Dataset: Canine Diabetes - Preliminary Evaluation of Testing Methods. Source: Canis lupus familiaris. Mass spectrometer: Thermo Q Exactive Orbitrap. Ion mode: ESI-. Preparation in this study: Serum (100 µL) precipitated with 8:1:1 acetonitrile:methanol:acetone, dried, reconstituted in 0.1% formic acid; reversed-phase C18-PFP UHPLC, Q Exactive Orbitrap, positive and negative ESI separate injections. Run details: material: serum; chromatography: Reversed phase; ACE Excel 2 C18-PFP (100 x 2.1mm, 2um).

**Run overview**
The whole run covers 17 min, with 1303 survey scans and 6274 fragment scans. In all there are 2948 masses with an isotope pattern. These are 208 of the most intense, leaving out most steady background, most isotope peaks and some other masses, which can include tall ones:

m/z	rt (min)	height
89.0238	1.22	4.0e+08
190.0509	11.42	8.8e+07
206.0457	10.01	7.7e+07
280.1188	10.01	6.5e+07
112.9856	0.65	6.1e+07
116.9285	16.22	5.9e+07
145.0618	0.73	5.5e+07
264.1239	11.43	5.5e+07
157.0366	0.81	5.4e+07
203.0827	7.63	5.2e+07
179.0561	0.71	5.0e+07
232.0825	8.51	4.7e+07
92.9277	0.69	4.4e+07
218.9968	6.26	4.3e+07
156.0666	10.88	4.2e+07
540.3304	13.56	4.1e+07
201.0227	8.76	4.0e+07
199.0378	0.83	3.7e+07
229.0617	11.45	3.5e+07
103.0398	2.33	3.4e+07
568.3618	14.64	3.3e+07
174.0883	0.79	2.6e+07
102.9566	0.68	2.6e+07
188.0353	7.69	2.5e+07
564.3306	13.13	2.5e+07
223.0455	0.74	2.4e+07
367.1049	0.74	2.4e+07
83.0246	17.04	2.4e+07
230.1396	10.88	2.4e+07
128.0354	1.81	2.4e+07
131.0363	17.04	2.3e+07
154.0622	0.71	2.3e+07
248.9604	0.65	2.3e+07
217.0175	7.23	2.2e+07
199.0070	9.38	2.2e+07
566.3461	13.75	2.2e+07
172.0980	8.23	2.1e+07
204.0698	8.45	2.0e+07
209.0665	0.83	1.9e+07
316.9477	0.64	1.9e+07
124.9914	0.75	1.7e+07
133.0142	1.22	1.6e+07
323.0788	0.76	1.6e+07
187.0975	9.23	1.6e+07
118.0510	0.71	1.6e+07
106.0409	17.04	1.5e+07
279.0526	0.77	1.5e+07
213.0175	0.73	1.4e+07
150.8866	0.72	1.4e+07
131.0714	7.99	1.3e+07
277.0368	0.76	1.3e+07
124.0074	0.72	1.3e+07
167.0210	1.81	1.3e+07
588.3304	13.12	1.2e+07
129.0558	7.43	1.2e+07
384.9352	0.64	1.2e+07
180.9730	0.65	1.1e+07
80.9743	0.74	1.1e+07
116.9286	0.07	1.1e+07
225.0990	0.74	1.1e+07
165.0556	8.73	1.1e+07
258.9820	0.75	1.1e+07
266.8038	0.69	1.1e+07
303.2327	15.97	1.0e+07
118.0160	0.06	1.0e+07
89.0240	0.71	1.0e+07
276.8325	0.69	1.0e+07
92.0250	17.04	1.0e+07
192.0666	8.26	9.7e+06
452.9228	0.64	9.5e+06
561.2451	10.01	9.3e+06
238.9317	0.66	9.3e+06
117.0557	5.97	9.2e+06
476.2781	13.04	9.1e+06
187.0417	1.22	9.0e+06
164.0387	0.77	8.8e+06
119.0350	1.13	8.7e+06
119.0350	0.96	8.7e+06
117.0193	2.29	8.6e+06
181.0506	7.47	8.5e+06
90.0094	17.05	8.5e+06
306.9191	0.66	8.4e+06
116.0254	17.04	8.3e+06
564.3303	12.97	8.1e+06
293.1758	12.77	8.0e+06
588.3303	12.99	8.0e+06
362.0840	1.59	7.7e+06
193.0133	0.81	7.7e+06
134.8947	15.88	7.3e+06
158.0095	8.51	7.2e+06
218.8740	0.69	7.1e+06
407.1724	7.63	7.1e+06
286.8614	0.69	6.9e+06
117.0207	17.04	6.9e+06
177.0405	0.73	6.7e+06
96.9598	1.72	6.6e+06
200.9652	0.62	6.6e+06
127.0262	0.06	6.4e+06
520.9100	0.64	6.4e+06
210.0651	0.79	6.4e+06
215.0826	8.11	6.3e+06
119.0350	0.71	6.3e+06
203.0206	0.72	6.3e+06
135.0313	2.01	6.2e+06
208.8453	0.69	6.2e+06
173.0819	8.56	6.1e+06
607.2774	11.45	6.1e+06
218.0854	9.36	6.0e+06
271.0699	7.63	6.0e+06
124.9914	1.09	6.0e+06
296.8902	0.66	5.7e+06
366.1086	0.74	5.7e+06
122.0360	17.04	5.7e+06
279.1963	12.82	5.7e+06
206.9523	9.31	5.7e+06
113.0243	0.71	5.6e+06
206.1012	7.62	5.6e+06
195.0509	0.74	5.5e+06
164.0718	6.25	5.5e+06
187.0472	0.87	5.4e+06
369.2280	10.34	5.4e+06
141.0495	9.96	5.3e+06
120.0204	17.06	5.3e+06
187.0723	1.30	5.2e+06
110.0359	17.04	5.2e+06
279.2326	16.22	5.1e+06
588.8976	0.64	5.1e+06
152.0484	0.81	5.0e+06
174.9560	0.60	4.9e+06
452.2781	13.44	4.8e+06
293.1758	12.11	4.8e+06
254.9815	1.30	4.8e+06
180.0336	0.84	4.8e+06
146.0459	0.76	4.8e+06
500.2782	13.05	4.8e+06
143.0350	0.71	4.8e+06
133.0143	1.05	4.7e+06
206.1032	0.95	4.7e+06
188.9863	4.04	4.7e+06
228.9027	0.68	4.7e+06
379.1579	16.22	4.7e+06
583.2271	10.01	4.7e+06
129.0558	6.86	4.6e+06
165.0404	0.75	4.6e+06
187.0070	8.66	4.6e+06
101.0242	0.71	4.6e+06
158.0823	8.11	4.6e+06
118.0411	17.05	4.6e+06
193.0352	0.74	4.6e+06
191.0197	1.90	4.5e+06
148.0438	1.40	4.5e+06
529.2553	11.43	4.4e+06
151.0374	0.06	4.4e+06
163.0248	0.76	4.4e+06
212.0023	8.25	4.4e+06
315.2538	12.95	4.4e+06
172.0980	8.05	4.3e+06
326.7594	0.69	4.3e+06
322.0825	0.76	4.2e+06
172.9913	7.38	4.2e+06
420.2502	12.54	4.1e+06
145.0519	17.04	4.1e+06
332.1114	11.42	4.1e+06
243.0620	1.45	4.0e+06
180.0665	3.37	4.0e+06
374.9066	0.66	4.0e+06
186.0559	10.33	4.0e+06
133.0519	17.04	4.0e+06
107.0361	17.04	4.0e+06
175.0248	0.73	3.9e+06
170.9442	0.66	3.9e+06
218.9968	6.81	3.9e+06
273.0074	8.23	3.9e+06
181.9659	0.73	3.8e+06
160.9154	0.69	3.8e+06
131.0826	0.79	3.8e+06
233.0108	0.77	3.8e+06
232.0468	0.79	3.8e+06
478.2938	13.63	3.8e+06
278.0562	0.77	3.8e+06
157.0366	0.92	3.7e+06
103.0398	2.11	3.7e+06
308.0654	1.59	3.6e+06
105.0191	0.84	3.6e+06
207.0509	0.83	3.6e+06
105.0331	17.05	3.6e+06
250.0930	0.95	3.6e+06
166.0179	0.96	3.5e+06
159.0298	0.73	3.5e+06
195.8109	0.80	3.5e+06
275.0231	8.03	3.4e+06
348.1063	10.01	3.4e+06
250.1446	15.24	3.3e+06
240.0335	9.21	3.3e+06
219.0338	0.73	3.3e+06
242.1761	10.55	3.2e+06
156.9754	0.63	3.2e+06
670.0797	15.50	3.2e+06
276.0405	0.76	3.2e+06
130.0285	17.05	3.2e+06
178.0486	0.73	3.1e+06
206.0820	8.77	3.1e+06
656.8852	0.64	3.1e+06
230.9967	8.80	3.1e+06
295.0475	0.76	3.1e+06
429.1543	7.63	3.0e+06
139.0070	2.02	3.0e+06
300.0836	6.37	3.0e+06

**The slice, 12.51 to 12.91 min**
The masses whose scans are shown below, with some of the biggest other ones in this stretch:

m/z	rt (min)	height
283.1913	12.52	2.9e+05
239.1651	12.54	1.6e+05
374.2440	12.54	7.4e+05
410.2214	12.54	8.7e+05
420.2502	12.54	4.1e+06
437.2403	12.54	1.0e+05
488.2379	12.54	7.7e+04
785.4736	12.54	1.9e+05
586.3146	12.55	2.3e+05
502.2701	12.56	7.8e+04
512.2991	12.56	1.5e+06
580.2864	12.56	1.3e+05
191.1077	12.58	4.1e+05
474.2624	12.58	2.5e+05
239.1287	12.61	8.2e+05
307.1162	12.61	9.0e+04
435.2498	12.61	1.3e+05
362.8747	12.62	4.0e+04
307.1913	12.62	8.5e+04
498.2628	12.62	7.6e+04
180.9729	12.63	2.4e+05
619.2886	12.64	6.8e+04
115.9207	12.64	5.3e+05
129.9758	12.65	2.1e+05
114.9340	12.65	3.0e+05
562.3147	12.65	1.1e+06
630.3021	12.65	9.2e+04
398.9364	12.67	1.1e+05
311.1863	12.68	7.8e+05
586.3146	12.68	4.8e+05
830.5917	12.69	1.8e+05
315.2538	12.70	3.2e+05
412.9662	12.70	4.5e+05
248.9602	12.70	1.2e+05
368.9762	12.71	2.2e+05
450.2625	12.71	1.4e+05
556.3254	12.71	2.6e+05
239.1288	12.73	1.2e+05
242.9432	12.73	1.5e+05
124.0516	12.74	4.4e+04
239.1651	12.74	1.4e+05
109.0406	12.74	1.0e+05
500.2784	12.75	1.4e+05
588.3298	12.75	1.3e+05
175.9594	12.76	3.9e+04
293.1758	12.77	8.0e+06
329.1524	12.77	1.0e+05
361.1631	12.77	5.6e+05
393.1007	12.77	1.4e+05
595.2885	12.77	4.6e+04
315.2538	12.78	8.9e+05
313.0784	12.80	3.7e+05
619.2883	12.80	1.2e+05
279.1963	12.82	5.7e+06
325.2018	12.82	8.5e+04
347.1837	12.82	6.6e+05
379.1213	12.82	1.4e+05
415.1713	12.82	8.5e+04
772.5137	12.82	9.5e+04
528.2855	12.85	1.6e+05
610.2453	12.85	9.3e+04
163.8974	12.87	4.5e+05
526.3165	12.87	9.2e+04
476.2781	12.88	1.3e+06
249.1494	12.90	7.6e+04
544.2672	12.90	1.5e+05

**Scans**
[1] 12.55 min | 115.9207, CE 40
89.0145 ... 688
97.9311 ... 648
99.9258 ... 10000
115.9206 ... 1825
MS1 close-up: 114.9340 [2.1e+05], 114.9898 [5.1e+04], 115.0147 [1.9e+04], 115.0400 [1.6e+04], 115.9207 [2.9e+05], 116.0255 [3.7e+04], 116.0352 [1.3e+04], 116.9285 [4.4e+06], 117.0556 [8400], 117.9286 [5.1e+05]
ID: Likely inorganic or metal-containing ion. This scan alone may not settle the call. Confidence 0.78.

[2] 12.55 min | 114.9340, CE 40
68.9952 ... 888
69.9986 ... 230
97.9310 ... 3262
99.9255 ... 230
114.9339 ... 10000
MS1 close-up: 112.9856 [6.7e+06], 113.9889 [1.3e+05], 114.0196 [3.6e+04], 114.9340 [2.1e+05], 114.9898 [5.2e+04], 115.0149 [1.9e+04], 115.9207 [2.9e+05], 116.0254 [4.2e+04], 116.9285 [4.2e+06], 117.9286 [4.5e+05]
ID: Likely inorganic or metal-containing ion. Confidence 0.80.

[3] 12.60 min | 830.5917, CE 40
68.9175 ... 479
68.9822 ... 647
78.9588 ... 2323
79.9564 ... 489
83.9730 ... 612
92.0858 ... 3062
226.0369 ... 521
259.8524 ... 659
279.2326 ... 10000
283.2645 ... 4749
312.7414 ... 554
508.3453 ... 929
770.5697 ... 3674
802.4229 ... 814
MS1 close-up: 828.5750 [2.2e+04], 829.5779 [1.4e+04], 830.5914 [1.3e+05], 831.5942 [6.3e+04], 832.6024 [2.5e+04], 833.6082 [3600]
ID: The fragments point to phosphatidylcholine: PC 18:0_18:2, C44H84NO8P, [M+HCOO]-.
Peak formulas, by exact mass:
  770.5697 = C43H81NO8P-
  283.2645 = C18H35O2-
  279.2326 = C18H31O2-
  78.9588 = O3P-

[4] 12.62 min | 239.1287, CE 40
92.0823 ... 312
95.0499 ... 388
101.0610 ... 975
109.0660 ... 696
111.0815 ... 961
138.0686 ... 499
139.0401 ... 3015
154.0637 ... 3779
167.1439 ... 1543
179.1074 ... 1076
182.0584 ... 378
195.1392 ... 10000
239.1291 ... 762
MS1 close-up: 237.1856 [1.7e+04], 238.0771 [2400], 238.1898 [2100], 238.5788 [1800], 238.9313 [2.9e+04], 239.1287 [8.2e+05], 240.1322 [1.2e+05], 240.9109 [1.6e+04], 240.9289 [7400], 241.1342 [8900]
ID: Ion formula C13H19O4-; adduct and structure open. Confidence 0.99.
Peak formulas, by exact mass:
  239.1291 = C13H19O4- (precursor)
  195.1392 = C12H19O2-
  179.1074 = C11H15O2-
  167.1439 = C11H19O-
  154.0637 = C8H10O3-•
  139.0401 = C7H7O3-
  111.0815 = C7H11O-
  109.0660 = C7H9O-
  101.0610 = C5H9O2-

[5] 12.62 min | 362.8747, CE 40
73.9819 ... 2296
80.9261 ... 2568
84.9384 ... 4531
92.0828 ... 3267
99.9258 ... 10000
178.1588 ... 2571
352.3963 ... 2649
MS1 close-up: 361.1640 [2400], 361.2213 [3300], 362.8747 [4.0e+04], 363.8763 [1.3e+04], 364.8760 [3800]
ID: Likely inorganic or metal-containing ion. Confidence 0.80.

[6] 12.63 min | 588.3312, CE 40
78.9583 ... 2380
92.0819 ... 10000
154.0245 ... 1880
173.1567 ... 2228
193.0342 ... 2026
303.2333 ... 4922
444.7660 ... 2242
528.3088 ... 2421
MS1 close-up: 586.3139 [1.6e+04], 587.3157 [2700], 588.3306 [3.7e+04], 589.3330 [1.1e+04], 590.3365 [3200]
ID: lysophosphatidylcholine; LPC 20:4; C28H50NO7P; [M+HCOO]-. The chain is known only by its carbons and double bonds.
Peak formulas, by exact mass:
  528.3088 = C27H47NO7P-
  303.2333 = C20H31O2-
  78.9583 = O3P-

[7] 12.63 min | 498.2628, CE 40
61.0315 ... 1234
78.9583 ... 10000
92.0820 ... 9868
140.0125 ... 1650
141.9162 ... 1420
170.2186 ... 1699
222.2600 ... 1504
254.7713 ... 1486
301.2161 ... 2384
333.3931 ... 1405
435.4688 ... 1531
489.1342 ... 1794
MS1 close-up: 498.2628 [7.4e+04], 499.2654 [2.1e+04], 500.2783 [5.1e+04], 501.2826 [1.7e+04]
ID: lysophosphatidylethanolamine; LPE 20:5; C25H42NO7P; [M-H]-.
Peak formulas, by exact mass:
  140.0125 = C2H7NO4P-
  78.9583 = O3P-

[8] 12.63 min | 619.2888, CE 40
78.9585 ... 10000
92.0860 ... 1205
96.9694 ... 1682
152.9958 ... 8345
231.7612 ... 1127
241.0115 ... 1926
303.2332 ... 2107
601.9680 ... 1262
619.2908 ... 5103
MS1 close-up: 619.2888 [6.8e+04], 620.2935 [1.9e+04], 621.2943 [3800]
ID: Level 3: LPI 20:4 | C29H49O12P | [M-H]-.
Peak formulas, by exact mass:
  619.2908 = C29H48O12P- (precursor)
  303.2332 = C20H31O2-
  241.0115 = C6H10O8P-
  152.9958 = C3H6O5P-
  96.9694 = H2O4P-
  78.9585 = O3P-

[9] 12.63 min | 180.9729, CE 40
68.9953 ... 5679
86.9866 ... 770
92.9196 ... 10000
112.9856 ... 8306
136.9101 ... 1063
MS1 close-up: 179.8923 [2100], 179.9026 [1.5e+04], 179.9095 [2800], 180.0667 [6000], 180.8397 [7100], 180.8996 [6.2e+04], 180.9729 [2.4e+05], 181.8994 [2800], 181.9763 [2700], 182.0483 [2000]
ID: Ion formula C3HF3NaO4-; adduct and structure open. Another ion of the same compound would help confirm this. Confidence 0.94.
Peak formulas, by exact mass:
  112.9856 = C2F3O2-
  86.9866 = CHFNaO2-
  68.9953 = CF3-

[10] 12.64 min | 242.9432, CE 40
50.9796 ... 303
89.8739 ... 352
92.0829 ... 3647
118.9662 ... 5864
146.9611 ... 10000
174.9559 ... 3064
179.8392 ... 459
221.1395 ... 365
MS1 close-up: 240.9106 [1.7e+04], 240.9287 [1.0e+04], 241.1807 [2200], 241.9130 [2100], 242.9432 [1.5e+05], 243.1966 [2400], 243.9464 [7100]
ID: Likely inorganic or metal-containing ion. Confidence 0.80.

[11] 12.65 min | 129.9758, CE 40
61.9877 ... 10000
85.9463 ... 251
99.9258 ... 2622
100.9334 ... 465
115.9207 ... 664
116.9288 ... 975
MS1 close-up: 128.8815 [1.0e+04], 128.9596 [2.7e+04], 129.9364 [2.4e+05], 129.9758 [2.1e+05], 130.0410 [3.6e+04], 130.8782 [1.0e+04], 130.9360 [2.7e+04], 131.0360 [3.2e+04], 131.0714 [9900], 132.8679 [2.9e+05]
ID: Likely inorganic or metal-containing ion. Confidence 0.80. The spectrum may be mixed.

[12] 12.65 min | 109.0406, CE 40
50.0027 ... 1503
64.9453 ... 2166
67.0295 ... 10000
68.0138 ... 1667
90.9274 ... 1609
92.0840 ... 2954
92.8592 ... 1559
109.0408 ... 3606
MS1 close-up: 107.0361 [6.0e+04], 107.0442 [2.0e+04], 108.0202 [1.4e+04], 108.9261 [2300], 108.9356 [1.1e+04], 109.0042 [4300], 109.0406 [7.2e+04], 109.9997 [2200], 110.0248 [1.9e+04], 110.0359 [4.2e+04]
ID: C5H5N2O-; most likely C5H6N2O as [M-H]-. No structure assigned. Confidence 0.94.
Peak formulas, by exact mass:
  109.0408 = C5H5N2O- (precursor)
  68.0138 = C3H2NO-
  67.0295 = C3H3N2-
  50.0027 = C3N-

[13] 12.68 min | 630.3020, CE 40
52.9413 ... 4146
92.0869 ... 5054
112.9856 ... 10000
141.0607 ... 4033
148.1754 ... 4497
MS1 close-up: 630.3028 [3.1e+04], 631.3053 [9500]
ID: Tentative composition C28H50NNaO11P-. Another ion of the same compound would help confirm this.

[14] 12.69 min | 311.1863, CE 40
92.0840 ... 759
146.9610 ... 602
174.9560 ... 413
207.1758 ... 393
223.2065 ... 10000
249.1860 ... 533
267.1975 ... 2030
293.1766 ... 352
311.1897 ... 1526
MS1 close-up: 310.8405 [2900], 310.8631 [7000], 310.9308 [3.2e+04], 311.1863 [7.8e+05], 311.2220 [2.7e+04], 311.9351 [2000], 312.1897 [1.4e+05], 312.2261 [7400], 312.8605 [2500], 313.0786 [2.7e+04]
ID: C17H27O5-; most likely C17H28O5 as [M-H]-. No structure assigned. Confidence 0.98.
Chance of each structure for C17H28O5 [M-H]-:
  11-(2-hydroxy-3,4-dimethyl-5-oxofuran-2-yl)undecanoic acid, CC1=C(C)C(O)(CCCCCCCCCCC(=O)O)OC1=O, p=30%
  COC(C)(C)CCCC(C)CC=C(C(=O)O)C(C)=CC(=O)O, p=7%
  none of these, p=63%
Peak formulas, by exact mass:
  311.1897 = C17H27O5- (precursor)
  267.1975 = C16H27O3-
  249.1860 = C16H25O2-
  223.2065 = C15H27O-

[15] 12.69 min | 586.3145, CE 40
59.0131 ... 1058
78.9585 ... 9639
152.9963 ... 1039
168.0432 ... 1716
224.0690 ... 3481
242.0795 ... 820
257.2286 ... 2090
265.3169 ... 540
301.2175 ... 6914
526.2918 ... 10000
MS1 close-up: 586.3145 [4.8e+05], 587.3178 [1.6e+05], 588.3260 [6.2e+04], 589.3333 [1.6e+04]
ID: Fragments are those of a lysophosphatidylcholine. Mass fits LPC 20:5, C28H48NO7P, as [M+HCOO]-.
Peak formulas, by exact mass:
  301.2175 = C20H29O2-
  257.2286 = C19H29-
  242.0795 = C7H17NO6P-
  224.0690 = C7H15NO5P-
  168.0432 = C4H11NO4P-
  152.9963 = C3H6O5P-
  78.9585 = O3P-
  59.0131 = C2H3O2-

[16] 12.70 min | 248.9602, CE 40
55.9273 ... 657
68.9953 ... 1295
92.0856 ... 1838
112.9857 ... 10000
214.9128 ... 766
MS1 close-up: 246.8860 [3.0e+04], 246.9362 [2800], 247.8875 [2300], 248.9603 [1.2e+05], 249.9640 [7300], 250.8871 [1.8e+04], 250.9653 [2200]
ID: Ion formula C10H2O6P-; adduct and structure open. Possibly formed in the source. Much of the strong signal is not assigned to this ion.

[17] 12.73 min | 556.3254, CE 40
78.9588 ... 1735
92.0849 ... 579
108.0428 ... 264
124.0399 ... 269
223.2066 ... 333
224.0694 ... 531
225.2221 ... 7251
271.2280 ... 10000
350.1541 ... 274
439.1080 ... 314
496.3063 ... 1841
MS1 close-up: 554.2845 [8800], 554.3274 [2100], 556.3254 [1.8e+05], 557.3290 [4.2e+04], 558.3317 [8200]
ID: Tentatively the lipid LPC 16:0;O (C24H50NO8P, [M+HCOO]-). Confidence 0.71.
Peak formulas, by exact mass:
  271.2280 = C16H31O3-
  225.2221 = C15H29O-
  224.0694 = C7H15NO5P-
  78.9588 = O3P-

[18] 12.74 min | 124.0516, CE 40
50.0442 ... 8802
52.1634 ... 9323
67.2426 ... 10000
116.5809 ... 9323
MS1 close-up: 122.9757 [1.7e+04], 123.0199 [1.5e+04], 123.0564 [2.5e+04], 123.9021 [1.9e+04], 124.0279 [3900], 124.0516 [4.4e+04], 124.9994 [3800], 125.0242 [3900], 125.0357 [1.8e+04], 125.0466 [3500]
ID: Tentative composition C5H6N3O-. This scan alone may not settle the call.

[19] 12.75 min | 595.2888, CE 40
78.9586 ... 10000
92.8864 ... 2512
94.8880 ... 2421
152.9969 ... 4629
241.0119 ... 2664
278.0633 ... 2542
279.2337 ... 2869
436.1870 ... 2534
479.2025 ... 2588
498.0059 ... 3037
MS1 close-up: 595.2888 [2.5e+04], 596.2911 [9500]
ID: Level 3: LPI 18:2 | C27H49O12P | [M-H]-.
Peak formulas, by exact mass:
  436.1870 = C19H33O9P-•
  279.2337 = C18H31O2-
  241.0119 = C6H10O8P-
  78.9586 = O3P-

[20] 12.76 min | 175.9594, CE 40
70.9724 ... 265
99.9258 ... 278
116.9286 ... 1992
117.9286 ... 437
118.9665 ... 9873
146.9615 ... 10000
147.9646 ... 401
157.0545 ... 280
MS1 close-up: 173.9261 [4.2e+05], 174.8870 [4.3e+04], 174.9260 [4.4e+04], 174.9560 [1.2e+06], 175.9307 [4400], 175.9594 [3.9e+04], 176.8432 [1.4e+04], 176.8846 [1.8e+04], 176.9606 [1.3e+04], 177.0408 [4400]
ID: Likely inorganic or metal-containing ion. Confidence 0.80.

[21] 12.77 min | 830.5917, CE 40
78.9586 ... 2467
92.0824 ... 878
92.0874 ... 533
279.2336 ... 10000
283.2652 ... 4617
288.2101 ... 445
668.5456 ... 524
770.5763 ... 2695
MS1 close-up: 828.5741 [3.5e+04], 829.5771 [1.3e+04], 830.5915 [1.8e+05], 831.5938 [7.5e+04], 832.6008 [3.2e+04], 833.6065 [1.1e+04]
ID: C45H85NO10P-; most likely C44H84NO8P as [M+HCOO]-. No structure assigned. Confidence 0.99.
Peak formulas, by exact mass:
  668.5456 = C39H74NO7-
  283.2652 = C18H35O2-
  279.2336 = C18H31O2-
  78.9586 = O3P-

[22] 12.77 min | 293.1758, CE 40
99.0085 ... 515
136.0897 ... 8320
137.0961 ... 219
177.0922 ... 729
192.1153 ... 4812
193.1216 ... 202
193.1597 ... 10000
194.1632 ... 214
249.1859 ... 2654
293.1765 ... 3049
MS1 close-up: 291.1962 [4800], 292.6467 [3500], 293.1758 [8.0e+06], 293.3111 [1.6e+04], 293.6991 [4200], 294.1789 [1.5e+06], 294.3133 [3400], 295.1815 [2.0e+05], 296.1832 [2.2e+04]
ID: Ion formula C17H25O4-; adduct and structure open. Confidence 1.00.
Peak formulas, by exact mass:
  293.1765 = C17H25O4- (precursor)
  249.1859 = C16H25O2-
  193.1597 = C13H21O-
  192.1153 = C12H16O2-•
  177.0922 = C11H13O2-
  136.0897 = C9H12O-•
  99.0085 = C4H3O3-

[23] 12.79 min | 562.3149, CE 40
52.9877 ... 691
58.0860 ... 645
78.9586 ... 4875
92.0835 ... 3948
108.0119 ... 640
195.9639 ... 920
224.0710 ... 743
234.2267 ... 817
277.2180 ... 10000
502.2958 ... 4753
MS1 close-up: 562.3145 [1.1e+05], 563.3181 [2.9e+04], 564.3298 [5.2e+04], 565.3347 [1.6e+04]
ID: Level 3: LPC 18:3 | C26H48NO7P | [M+HCOO]-.
Peak formulas, by exact mass:
  277.2180 = C18H29O2-
  224.0710 = C14H10NO2-
  78.9586 = O3P-

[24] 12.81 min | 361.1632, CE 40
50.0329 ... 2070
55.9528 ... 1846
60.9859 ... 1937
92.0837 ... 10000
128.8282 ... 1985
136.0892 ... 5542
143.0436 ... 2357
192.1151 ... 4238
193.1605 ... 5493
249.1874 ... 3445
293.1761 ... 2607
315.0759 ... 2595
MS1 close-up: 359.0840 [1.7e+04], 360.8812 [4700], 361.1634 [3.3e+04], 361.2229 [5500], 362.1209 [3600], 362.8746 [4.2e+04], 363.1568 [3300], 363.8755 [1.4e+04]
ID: Comes out with scan 22, and together they fit one molecule, C17H26O4, as [M-H]- there and [M-H+HCOONa]- here. The ion is then C18H26NaO6-.

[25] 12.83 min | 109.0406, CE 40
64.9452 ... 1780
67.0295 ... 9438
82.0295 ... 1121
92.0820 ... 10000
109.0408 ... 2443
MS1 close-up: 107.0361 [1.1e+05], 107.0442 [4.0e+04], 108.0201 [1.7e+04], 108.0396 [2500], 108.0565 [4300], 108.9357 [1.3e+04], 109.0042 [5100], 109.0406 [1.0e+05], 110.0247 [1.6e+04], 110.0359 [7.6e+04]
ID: C5H5N2O-; most likely C5H6N2O as [M-H]-. No structure assigned.

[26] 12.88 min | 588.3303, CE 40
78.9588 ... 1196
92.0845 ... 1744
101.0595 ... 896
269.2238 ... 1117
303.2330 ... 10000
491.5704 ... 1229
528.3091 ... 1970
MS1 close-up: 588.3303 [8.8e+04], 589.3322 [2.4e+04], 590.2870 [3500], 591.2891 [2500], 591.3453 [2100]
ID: Lipid: LPC 20:4 (C28H50NO7P, [M+HCOO]-).
Peak formulas, by exact mass:
  528.3091 = C27H47NO7P-
  303.2330 = C20H31O2-
  78.9588 = O3P-

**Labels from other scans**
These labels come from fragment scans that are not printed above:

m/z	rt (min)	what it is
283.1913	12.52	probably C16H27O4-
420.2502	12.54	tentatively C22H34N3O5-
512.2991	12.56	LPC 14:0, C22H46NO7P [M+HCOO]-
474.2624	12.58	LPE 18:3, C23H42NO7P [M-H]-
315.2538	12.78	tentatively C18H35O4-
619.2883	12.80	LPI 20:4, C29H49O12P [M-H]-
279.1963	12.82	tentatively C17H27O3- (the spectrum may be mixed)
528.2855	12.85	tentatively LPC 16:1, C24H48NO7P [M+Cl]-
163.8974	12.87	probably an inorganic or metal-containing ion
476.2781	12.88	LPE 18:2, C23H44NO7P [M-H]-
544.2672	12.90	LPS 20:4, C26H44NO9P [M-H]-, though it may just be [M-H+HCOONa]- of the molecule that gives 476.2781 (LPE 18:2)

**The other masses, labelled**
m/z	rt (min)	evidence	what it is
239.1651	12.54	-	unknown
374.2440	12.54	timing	probably [M-H]- of the molecule that gives 420.2502 (tentatively C21H33N3O3)
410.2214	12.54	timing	probably [M+Cl]- of the molecule that gives 420.2502 (tentatively C21H33N3O3)
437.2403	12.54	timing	probably [M+NO3]- of the molecule that gives 420.2502 (tentatively C21H33N3O3)
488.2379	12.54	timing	probably [M+HCOO+HCOONa]- of the molecule that gives 420.2502 (tentatively C21H33N3O3)
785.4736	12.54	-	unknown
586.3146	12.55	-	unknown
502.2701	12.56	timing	probably [M+Cl]- of the molecule that gives 512.2991 (LPC 14:0)
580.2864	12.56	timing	probably [M+HCOO+HCOONa]- of the molecule that gives 512.2991 (LPC 14:0)
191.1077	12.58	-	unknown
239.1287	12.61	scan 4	C13H19O4-
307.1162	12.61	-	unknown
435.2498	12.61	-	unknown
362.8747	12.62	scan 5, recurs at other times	probably an inorganic or metal-containing ion (perhaps background, or a peak's tail)
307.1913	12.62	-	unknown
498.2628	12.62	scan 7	LPE 20:5, C25H42NO7P [M-H]-
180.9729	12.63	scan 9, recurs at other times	probably C3HF3NaO4- (perhaps background, or a peak's tail)
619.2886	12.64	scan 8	LPI 20:4, C29H49O12P [M-H]-
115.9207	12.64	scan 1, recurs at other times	probably an inorganic or metal-containing ion (perhaps background, or a peak's tail)
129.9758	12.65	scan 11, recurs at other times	probably an inorganic or metal-containing ion (perhaps background, or a peak's tail)
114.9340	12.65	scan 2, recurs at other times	probably an inorganic or metal-containing ion (perhaps background, or a peak's tail)
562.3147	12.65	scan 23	LPC 18:3, C26H48NO7P [M+HCOO]-
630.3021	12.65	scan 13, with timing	probably [M+HCOO+HCOONa]- of the molecule that gives 562.3147 (LPC 18:3)
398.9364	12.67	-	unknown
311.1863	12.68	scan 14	probably C17H28O5 [M-H]-
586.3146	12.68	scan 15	LPC 20:5, C28H48NO7P [M+HCOO]-
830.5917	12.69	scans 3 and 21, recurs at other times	PC 18:0_18:2, C44H84NO8P [M+HCOO]- (perhaps background, or a peak's tail)
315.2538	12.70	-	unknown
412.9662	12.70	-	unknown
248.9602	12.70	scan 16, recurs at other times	probably C10H2O6P- (the spectrum may be mixed) (perhaps background, or a peak's tail)
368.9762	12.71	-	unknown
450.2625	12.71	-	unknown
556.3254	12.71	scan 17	tentatively LPC 16:0;O, C24H50NO8P [M+HCOO]-
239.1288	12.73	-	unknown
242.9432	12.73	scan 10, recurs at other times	probably an inorganic or metal-containing ion (perhaps background, or a peak's tail)
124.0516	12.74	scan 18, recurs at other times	tentatively C5H6N3O- (perhaps background, or a peak's tail)
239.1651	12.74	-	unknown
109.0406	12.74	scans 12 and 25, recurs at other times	probably C5H6N2O [M-H]- (perhaps background, or a peak's tail)
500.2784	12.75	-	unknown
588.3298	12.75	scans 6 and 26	LPC 20:4, C28H50NO7P [M+HCOO]-
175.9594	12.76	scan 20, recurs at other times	probably an inorganic or metal-containing ion (perhaps background, or a peak's tail)
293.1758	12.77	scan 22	C17H25O4-, which with 329.1524 and 361.1631 fits [M-H]- of C17H26O4
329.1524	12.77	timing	probably [M+Cl]- of the molecule that gives 293.1758 (C17H26O4)
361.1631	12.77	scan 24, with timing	probably [M-H+HCOONa]- of the molecule that gives 293.1758 (C17H26O4)
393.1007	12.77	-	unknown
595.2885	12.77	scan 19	LPI 18:2, C27H49O12P [M-H]-
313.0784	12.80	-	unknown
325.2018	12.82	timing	probably [M+HCOO]- of the molecule that gives 279.1963 (tentatively C17H28O3)
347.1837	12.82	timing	probably [M-H+HCOONa]- of the molecule that gives 279.1963 (tentatively C17H28O3)
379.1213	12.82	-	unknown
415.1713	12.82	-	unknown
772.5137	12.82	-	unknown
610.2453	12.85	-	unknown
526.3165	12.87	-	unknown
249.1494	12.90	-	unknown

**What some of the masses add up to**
- At 12.54 min, 5 masses probably come from one molecule, C21H33N3O3: 420.2502 [M+HCOO]-, 374.2440 [M-H]-, 410.2214 [M+Cl]-, 437.2403 [M+NO3]- and 488.2379 [M+HCOO+HCOONa]-.
- At 12.56 min, 3 masses probably come from one molecule, LPC 14:0 (C22H46NO7P): 512.2991 [M+HCOO]-, 502.2701 [M+Cl]- and 580.2864 [M+HCOO+HCOONa]-.
- At 12.65 min, 2 masses probably come from one molecule, LPC 18:3 (C26H48NO7P): 562.3147 [M+HCOO]- and 630.3021 [M+HCOO+HCOONa]-.
- At 12.77 min, 3 masses probably come from one molecule, C17H26O4: 293.1758 [M-H]-, 329.1524 [M+Cl]- and 361.1631 [M-H+HCOONa]-.
- At 12.82 min, 3 masses probably come from one molecule, C17H28O3: 279.1963 [M-H]-, 325.2018 [M+HCOO]- and 347.1837 [M-H+HCOONa]-.